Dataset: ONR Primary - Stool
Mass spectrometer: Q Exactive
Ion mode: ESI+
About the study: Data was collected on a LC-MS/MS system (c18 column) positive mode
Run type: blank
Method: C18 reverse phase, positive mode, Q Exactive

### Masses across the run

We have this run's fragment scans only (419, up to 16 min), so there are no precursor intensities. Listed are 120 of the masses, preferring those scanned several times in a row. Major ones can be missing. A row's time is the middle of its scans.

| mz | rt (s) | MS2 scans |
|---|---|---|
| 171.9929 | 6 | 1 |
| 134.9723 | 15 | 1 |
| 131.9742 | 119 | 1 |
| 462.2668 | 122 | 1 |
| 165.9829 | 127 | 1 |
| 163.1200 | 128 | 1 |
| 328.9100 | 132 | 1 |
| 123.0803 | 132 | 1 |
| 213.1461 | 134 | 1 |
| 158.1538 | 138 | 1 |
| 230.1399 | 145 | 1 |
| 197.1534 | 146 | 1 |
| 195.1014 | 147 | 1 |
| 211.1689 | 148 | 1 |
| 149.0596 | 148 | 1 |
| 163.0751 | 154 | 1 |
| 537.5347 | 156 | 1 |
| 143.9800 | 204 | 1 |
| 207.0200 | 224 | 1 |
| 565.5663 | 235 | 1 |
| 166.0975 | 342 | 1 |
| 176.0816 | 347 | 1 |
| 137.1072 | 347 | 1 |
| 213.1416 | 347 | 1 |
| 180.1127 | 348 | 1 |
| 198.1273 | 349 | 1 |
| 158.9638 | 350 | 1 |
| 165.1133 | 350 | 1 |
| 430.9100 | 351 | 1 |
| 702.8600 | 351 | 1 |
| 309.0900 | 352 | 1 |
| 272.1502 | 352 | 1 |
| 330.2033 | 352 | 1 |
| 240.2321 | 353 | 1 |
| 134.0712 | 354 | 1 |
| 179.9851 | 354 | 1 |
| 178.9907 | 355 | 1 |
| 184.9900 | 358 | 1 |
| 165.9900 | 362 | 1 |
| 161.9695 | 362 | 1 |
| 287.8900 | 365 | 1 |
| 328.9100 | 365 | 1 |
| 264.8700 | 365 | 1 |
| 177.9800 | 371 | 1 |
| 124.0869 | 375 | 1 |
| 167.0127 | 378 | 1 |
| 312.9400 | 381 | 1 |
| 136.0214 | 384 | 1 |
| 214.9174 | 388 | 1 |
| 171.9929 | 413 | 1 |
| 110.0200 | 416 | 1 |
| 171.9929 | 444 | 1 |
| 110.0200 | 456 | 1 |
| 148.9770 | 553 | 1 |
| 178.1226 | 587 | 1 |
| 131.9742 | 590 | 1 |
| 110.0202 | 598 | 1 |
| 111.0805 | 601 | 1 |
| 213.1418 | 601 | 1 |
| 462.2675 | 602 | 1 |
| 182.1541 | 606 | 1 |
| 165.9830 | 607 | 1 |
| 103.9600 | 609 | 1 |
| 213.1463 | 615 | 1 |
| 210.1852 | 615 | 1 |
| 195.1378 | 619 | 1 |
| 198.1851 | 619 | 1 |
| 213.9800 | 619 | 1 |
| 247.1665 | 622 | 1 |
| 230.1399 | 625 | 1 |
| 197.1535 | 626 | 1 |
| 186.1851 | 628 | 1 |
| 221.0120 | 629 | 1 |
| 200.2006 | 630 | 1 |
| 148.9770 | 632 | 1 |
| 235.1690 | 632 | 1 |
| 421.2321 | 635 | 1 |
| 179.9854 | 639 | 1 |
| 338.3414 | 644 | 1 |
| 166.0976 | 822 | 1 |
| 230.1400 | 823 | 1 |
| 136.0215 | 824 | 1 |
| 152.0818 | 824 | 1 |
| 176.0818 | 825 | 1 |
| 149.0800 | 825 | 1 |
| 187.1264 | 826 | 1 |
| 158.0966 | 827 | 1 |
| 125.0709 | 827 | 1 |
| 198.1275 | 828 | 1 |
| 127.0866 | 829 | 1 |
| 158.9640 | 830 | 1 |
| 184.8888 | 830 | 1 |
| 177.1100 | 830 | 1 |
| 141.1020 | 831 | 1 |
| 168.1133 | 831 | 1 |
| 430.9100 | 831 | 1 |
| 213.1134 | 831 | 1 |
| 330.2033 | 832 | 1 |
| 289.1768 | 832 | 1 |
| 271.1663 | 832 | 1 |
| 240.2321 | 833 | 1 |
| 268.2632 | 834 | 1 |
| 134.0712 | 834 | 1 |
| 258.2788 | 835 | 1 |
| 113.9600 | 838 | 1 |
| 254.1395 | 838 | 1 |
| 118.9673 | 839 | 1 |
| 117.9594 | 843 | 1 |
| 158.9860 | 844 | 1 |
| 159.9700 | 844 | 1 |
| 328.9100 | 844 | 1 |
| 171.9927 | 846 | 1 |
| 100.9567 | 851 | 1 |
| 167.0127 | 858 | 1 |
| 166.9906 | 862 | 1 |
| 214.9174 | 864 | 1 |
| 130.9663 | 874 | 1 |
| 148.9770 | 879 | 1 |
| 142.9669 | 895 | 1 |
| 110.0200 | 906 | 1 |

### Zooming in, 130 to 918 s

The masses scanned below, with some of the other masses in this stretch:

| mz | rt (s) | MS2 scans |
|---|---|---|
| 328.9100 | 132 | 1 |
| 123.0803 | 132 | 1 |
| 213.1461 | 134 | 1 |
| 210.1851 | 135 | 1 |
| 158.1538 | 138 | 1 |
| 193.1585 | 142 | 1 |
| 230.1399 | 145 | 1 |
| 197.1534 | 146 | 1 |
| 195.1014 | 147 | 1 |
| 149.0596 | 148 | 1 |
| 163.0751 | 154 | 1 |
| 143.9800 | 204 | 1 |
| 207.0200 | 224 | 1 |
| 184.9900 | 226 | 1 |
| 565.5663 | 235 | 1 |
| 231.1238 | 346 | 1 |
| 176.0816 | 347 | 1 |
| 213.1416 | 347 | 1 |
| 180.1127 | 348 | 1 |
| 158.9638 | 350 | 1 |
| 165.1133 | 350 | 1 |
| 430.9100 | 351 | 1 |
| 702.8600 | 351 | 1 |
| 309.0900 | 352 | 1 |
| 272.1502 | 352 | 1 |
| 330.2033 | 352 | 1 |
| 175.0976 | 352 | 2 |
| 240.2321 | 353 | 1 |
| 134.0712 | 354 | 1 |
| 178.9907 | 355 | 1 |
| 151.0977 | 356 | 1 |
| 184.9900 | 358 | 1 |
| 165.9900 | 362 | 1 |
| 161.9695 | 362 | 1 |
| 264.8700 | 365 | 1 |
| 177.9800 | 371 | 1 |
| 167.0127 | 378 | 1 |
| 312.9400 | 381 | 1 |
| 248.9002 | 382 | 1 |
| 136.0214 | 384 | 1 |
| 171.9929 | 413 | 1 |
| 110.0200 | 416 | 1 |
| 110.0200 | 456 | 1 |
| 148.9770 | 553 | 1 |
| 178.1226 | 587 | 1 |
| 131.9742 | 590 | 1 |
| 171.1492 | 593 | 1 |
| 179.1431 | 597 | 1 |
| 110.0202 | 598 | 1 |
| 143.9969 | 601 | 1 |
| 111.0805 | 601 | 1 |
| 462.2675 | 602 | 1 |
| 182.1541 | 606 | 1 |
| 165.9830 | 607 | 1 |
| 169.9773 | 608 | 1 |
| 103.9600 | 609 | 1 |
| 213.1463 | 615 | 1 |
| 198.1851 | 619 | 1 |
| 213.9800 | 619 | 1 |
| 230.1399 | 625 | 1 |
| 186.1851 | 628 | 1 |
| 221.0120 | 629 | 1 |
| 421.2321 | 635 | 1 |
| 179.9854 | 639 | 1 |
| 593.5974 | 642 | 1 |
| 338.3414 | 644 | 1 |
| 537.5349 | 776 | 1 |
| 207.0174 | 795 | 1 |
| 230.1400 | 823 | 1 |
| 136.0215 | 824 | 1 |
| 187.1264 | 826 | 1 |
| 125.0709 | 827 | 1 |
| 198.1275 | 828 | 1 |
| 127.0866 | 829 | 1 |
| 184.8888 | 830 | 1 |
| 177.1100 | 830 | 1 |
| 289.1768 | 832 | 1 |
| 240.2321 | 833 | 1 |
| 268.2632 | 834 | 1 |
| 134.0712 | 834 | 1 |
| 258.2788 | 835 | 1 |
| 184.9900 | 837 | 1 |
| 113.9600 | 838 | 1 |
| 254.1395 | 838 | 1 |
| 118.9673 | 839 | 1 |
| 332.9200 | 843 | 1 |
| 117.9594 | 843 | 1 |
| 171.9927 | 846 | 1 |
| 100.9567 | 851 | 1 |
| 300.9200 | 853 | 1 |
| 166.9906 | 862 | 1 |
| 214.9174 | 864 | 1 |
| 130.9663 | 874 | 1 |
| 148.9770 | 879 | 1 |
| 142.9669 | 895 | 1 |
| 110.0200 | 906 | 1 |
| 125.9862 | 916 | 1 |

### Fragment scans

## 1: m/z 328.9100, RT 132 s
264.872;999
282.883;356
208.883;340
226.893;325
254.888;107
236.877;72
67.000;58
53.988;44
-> Likely inorganic or metal-containing ion. Confidence 0.80.

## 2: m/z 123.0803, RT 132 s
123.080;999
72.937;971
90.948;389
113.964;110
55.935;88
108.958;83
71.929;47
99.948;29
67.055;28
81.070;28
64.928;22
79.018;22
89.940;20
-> Best ion formula, uncertain: C8H11O+. May be an in-source fragment. Some main peaks are unassigned, so the spectrum may be mixed.

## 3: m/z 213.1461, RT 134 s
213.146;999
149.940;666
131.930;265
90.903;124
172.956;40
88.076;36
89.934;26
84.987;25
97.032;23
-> Likely inorganic or metal-containing ion. Confidence 0.80.

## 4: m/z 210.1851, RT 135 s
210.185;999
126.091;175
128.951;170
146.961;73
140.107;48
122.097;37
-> Best ion formula, uncertain: C13H24NO+. Confidence 0.87.
Peak formulas, by exact mass:
122.097: C8H12N+ loss of C5H12O
126.091: C7H12NO+ loss of C6H12
140.107: C8H14NO+ loss of C5H10
210.185: precursor

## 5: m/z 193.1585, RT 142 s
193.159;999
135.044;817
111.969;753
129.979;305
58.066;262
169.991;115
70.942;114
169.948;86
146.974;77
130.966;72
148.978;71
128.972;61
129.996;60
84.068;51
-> Best ion formula, uncertain: C13H21O+. Another ion of the same compound would help confirm this. Some main peaks are unassigned, so the spectrum may be mixed.

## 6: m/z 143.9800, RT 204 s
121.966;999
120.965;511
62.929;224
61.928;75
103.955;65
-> Likely inorganic or metal-containing ion. Confidence 0.80.

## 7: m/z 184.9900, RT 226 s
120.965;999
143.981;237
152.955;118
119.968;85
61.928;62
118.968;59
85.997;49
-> Likely inorganic or metal-containing ion. Confidence 0.80.

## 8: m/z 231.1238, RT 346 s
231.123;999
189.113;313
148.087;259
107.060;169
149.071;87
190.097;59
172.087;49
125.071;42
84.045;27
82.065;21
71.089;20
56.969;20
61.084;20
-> C12H15N4O+; most likely C12H14N4O as [M+H]+. No structure assigned. Confidence 0.88.
Peak formulas, by exact mass:
82.065: C5H8N+ loss of C7H7N3O
84.045: C4H6NO+ loss of C8H9N3
107.060: C6H7N2+ loss of C6H8N2O
125.071: C6H9N2O+ loss of C6H6N2
148.087: C8H10N3+ loss of C4H5NO
149.071: C8H9N2O+ loss of C4H6N2
172.087: C10H10N3+ loss of C2H5NO
189.113: C10H13N4+ loss of C2H2O
190.097: C10H12N3O+ loss of C2H3N
231.123: precursor

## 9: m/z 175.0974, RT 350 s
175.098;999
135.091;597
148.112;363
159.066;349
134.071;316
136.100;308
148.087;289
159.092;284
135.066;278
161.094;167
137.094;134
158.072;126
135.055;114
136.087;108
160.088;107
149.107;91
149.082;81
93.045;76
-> Composition C9H11N4+; not identified further. Confidence 0.91.
Peak formulas, by exact mass:
93.045: C5H5N2+ loss of C4H6N2
134.071: C7H8N3+ loss of C2H3N
135.066: C6H7N4+ loss of C3H4
135.091: C8H11N2+ loss of CN2
136.087: C7H10N3+ loss of C2HN
148.087: C8H10N3+ loss of HCN
149.082: C7H9N4+ loss of C2H2
158.072: C9H8N3+ loss of NH3
159.066: C8H7N4+ loss of CH4
175.098: precursor

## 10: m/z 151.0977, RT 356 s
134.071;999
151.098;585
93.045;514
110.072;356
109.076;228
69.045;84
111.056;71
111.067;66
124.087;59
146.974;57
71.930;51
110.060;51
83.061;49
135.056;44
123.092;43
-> Composition C7H11N4+; not identified further. Confidence 0.99.
Peak formulas, by exact mass:
69.045: C3H5N2+ loss of C4H6N2
83.061: C4H7N2+ loss of C3H4N2
93.045: C5H5N2+ loss of C2H6N2
109.076: C6H9N2+ loss of CH2N2
110.072: C5H8N3+ loss of C2H3N
111.067: C4H7N4+ loss of C3H4
124.087: C6H10N3+ loss of HCN
134.071: C7H8N3+ loss of NH3
151.098: precursor

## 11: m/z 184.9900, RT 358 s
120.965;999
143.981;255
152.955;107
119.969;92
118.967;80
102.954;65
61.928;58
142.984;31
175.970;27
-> Likely inorganic or metal-containing ion. Confidence 0.80.

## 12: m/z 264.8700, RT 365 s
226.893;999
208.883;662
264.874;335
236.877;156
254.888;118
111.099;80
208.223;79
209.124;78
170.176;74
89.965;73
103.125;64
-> Likely inorganic or metal-containing ion. Confidence 0.80.

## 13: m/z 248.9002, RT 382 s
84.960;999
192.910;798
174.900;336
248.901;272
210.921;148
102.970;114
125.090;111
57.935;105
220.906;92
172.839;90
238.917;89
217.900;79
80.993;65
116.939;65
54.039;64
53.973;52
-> Likely inorganic or metal-containing ion. Confidence 0.80.

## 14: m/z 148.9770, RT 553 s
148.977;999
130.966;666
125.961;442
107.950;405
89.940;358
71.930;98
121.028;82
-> Likely inorganic or metal-containing ion. Confidence 0.80.

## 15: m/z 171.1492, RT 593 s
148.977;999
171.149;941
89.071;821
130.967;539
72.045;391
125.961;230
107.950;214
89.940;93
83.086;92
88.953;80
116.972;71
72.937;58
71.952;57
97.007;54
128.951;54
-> Best ion formula, uncertain: C9H19N2O+.

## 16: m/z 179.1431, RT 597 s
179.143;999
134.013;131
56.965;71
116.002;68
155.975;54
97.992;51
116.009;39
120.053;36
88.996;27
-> Best ion formula, uncertain: C12H19O+. This scan alone may not settle the call.

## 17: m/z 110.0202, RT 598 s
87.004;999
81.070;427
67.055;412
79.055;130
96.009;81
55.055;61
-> Likely inorganic or metal-containing ion. This scan alone may not settle the call. Confidence 0.90.

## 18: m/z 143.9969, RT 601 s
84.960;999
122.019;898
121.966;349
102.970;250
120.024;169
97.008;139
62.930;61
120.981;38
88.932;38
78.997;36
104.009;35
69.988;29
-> Likely inorganic or metal-containing ion. This scan alone may not settle the call. Confidence 0.78.

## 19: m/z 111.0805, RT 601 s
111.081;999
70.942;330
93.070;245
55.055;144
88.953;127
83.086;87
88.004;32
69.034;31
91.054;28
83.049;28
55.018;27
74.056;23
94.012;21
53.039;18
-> Composition C7H11O+; not identified further. Confidence 1.00.
Peak formulas, by exact mass:
53.039: C4H5+ loss of C3H6O
55.018: C3H3O+ loss of C4H8
55.055: C4H7+ loss of C3H4O
69.034: C4H5O+ loss of C3H6
83.049: C5H7O+ loss of C2H4
83.086: C6H11+ loss of CO
93.070: C7H9+ loss of H2O
111.081: precursor

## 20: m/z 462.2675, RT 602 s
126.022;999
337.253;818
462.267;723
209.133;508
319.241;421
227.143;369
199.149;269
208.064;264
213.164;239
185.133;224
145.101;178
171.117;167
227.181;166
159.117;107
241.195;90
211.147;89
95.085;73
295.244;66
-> Best ion formula, uncertain: C26H40NO4S+. Confidence 0.64.
Peak formulas, by exact mass:
95.085: C7H11+
126.022: C2H8NO3S+
145.101: C11H13+
159.117: C12H15+
171.117: C13H15+
185.133: C14H17+
199.149: C15H19+
208.064: C7H14NO4S+
209.133: C16H17+
211.147: C16H19+
213.164: C16H21+
227.143: C16H19O+
241.195: C18H25+
319.241: C24H31+
337.253: C24H33O+ loss of C2H7NO3S
462.267: precursor

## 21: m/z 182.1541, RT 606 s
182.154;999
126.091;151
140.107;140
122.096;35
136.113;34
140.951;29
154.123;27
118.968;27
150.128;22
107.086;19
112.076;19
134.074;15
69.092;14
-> Composition C11H20NO+; not identified further. Confidence 1.00.
Peak formulas, by exact mass:
107.086: C8H11+ loss of C3H9NO
112.076: C6H10NO+ loss of C5H10
122.096: C8H12N+ loss of C3H8O
126.091: C7H12NO+ loss of C4H8
136.113: C9H14N+ loss of C2H6O
140.107: C8H14NO+ loss of C3H6
150.128: C10H16N+ loss of CH4O
154.123: C9H16NO+ loss of C2H4
182.154: precursor

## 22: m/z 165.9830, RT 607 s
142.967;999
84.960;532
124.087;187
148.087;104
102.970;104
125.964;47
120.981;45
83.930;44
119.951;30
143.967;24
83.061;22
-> Likely inorganic or metal-containing ion. Confidence 0.80.

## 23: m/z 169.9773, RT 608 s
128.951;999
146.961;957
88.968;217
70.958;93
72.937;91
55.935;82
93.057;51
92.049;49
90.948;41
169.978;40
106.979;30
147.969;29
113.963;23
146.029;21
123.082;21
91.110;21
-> Likely inorganic or metal-containing ion. Confidence 0.80.

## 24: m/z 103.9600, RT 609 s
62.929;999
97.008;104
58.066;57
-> Likely inorganic or metal-containing ion. Confidence 0.80.

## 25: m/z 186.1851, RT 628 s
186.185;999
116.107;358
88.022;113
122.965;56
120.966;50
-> C11H24NO+; most likely C11H23NO as [M+H]+. No structure assigned. Confidence 0.92.
Peak formulas, by exact mass:
116.107: C6H14NO+ loss of C5H10
186.185: precursor

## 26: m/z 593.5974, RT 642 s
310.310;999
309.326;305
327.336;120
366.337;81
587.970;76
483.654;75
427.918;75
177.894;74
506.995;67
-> Likely CCCCCCCCCCCCCCCCCC(=O)NCCNC(=O)CCCCCCCCCCCCCCCCC or a close isomer (C38H76N2O2, [M+H]+). Confidence 0.73. Class: Fatty Acyls.
Peak formulas, by exact mass:
309.326: C20H41N2+
310.310: C20H40NO+
327.336: C20H43N2O+
366.337: C23H44NO2+

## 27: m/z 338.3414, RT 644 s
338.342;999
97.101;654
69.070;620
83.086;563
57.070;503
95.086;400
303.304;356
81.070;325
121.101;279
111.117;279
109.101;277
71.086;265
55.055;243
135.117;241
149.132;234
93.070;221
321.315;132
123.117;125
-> C22H43NO, seen as [M+H]+: FA 22:1 amide. Compound class: fatty acid amide.
Peak formulas, by exact mass:
55.055: C4H7+
57.070: C4H9+
69.070: C5H9+
71.086: C5H11+
81.070: C6H9+
83.086: C6H11+
93.070: C7H9+
95.086: C7H11+
97.101: C7H13+
109.101: C8H13+
111.117: C8H15+
121.101: C9H13+
123.117: C9H15+
135.117: C10H15+
149.132: C11H17+
303.304: C22H39+ loss of H2O + NH3
321.315: C22H41O+ loss of NH3
338.342: precursor

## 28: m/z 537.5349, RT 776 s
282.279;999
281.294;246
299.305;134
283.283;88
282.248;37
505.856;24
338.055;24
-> C34H69N2O2+; most likely C34H68N2O2 as [M+H]+. No structure assigned. Confidence 1.00. Class: Fatty Acyls.
Peak formulas, by exact mass:
281.294: C18H37N2+
282.279: C18H36NO+
299.305: C18H39N2O+
Possible structures for C34H68N2O2 [M+H]+ (probability):
N-[2-(hexadecanoylamino)ethyl]hexadecanamide, CCCCCCCCCCCCCCCC(=O)NCCNC(=O)CCCCCCCCCCCCCCC: 54%
none of these: 46%

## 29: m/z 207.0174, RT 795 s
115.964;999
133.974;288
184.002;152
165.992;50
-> Likely inorganic or metal-containing ion. Confidence 0.80.

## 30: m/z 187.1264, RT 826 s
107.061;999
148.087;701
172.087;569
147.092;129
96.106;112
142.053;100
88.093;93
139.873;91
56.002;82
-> No confident formula. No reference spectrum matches.

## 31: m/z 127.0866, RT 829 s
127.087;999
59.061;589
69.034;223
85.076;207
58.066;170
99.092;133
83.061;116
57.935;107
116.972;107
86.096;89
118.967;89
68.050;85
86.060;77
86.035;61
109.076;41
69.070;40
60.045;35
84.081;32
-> C6H11N2O+; most likely C6H10N2O as [M+H]+. No structure assigned. Confidence 0.90.
Peak formulas, by exact mass:
58.066: C3H8N+ loss of C3H3NO
59.061: C2H7N2+ loss of C4H4O
60.045: C2H6NO+ loss of C4H5N
68.050: C4H6N+ loss of C2H5NO
69.034: C4H5O+ loss of C2H6N2
69.070: C5H9+ loss of CH2N2O
83.061: C4H7N2+ loss of C2H4O
84.081: C5H10N+ loss of HNCO
85.076: C4H9N2+ loss of C2H2O
86.060: C4H8NO+ loss of C2H3N
99.092: C5H11N2+ loss of CO
109.076: C6H9N2+ loss of H2O
127.087: precursor
Possible structures for C6H10N2O [M+H]+ (probability):
2,4-dimethyl-4,5-dihydro-1H-pyrimidin-6-one, CC1=NC(C)CC(=O)N1: 16%
2-methyl-1,4,5,6-tetrahydro-1,3-diazepin-7-one, CC1=NCCCC(=O)N1: 6%
none of these: 78%

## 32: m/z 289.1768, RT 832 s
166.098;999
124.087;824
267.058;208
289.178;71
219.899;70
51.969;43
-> Best ion formula, uncertain: C14H21N6O+. Another ion of the same compound would help confirm this. Confidence 0.57.
Peak formulas, by exact mass:
124.087: C6H10N3+ loss of C8H11N3O
166.098: C8H12N3O+ loss of C6H9N3
289.178: precursor

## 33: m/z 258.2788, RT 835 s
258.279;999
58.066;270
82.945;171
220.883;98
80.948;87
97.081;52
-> Composition C16H36NO+; not identified further.

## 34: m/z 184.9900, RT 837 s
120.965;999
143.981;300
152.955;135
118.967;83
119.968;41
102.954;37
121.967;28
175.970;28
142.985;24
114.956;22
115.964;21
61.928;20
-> Likely inorganic or metal-containing ion. Confidence 0.80.

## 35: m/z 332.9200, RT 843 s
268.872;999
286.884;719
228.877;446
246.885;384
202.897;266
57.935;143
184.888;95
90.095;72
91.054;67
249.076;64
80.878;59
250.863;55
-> Likely inorganic or metal-containing ion. Confidence 0.80.

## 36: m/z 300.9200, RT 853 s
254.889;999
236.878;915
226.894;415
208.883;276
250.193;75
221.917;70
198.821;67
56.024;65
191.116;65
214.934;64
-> Likely inorganic or metal-containing ion. Confidence 0.80.

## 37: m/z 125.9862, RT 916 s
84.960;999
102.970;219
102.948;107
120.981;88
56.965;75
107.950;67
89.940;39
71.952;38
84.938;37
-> Likely inorganic or metal-containing ion. Confidence 0.80.

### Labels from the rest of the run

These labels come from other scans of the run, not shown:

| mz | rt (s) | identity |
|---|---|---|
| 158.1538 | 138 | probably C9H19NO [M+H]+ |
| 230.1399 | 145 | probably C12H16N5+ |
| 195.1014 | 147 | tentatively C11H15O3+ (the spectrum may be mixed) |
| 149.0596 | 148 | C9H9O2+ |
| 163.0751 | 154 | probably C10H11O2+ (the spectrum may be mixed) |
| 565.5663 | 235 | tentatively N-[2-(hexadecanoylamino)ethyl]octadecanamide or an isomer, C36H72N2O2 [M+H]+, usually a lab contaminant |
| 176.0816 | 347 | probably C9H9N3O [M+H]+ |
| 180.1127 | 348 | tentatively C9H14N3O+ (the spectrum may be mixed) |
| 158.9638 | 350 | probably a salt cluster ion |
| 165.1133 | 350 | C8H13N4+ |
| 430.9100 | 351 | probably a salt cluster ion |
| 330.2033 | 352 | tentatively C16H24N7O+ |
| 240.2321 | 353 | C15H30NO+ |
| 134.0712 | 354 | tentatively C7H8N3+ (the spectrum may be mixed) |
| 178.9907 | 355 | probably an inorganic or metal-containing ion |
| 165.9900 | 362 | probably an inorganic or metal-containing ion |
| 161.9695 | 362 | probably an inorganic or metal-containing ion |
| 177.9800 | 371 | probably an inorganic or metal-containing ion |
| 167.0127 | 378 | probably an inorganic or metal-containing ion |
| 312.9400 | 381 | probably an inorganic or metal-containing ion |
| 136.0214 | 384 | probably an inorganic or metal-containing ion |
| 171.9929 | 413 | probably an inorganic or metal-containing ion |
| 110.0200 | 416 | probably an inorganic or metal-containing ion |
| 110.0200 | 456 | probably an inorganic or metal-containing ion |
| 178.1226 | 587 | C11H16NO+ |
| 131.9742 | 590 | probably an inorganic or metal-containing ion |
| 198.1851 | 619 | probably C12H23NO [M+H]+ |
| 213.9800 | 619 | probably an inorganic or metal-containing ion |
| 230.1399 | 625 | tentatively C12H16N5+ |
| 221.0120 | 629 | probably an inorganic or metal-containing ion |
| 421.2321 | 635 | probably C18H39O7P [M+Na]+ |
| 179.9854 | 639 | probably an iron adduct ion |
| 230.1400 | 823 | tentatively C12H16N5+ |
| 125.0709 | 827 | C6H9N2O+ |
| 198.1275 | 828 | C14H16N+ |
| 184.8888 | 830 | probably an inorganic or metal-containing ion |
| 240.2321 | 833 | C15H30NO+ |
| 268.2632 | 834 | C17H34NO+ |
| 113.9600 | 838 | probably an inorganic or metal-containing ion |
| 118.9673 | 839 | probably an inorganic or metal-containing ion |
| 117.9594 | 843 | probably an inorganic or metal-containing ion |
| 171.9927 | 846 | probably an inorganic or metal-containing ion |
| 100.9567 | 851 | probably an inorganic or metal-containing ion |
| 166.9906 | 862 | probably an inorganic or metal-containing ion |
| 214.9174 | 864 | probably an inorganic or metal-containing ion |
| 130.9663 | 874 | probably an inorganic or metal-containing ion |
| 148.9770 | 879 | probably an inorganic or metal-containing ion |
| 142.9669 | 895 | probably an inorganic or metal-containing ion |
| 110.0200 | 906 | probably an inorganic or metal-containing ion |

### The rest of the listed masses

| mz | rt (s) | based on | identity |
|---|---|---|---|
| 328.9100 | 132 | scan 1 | probably an inorganic or metal-containing ion |
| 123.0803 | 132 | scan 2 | tentatively C8H11O+ (the spectrum may be mixed) |
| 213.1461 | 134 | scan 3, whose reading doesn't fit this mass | unassigned |
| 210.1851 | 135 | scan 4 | tentatively C13H24NO+ |
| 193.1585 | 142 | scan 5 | tentatively C13H21O+ (the spectrum may be mixed) |
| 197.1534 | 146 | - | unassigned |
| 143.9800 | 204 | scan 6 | probably an inorganic or metal-containing ion |
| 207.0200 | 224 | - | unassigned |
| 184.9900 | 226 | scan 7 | probably an inorganic or metal-containing ion |
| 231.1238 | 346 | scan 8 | probably C12H14N4O [M+H]+ |
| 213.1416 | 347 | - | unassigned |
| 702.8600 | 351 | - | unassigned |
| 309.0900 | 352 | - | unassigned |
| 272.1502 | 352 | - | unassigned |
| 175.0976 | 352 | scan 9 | C9H11N4+ |
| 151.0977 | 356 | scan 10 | C7H11N4+ |
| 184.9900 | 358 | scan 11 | probably an inorganic or metal-containing ion |
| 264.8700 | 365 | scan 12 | probably an inorganic or metal-containing ion |
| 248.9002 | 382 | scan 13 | probably an inorganic or metal-containing ion |
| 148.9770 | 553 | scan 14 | probably an inorganic or metal-containing ion |
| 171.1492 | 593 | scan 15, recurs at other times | tentatively C9H19N2O+ (perhaps background, or a peak's tail) |
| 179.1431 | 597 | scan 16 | tentatively C12H19O+ |
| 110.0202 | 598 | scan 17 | probably an inorganic or metal-containing ion |
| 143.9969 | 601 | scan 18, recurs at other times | probably an inorganic or metal-containing ion (perhaps background, or a peak's tail) |
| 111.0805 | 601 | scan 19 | C7H11O+ |
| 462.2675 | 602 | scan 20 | tentatively C26H40NO4S+ |
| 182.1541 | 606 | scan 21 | C11H20NO+ |
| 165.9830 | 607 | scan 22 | probably an inorganic or metal-containing ion |
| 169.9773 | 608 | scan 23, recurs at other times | probably an inorganic or metal-containing ion (perhaps background, or a peak's tail) |
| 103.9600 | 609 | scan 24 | probably an inorganic or metal-containing ion |
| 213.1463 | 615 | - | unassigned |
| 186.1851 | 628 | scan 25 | probably C11H23NO [M+H]+ |
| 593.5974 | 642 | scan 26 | likely CCCCCCCCCCCCCCCCCC(=O)NCCNC(=O)CCCCCCCCCCCCCCCCC or an isomer, C38H76N2O2 [M+H]+, usually a lab contaminant |
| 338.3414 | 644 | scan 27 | putatively FA 22:1 amide, C22H43NO [M+H]+, usually a lab contaminant |
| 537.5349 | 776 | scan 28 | probably C34H68N2O2 [M+H]+ |
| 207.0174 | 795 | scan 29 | probably an inorganic or metal-containing ion |
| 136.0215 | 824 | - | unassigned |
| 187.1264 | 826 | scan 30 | unassigned |
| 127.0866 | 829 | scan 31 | probably C6H10N2O [M+H]+ |
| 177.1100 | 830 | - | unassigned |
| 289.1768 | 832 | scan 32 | tentatively C14H21N6O+ |
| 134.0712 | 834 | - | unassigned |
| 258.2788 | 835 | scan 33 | probably C16H36NO+ |
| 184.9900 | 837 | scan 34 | probably an inorganic or metal-containing ion |
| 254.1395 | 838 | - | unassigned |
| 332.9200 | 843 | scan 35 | probably an inorganic or metal-containing ion |
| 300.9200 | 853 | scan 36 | probably an inorganic or metal-containing ion |
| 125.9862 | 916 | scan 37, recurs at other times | probably an inorganic or metal-containing ion (perhaps background, or a peak's tail) |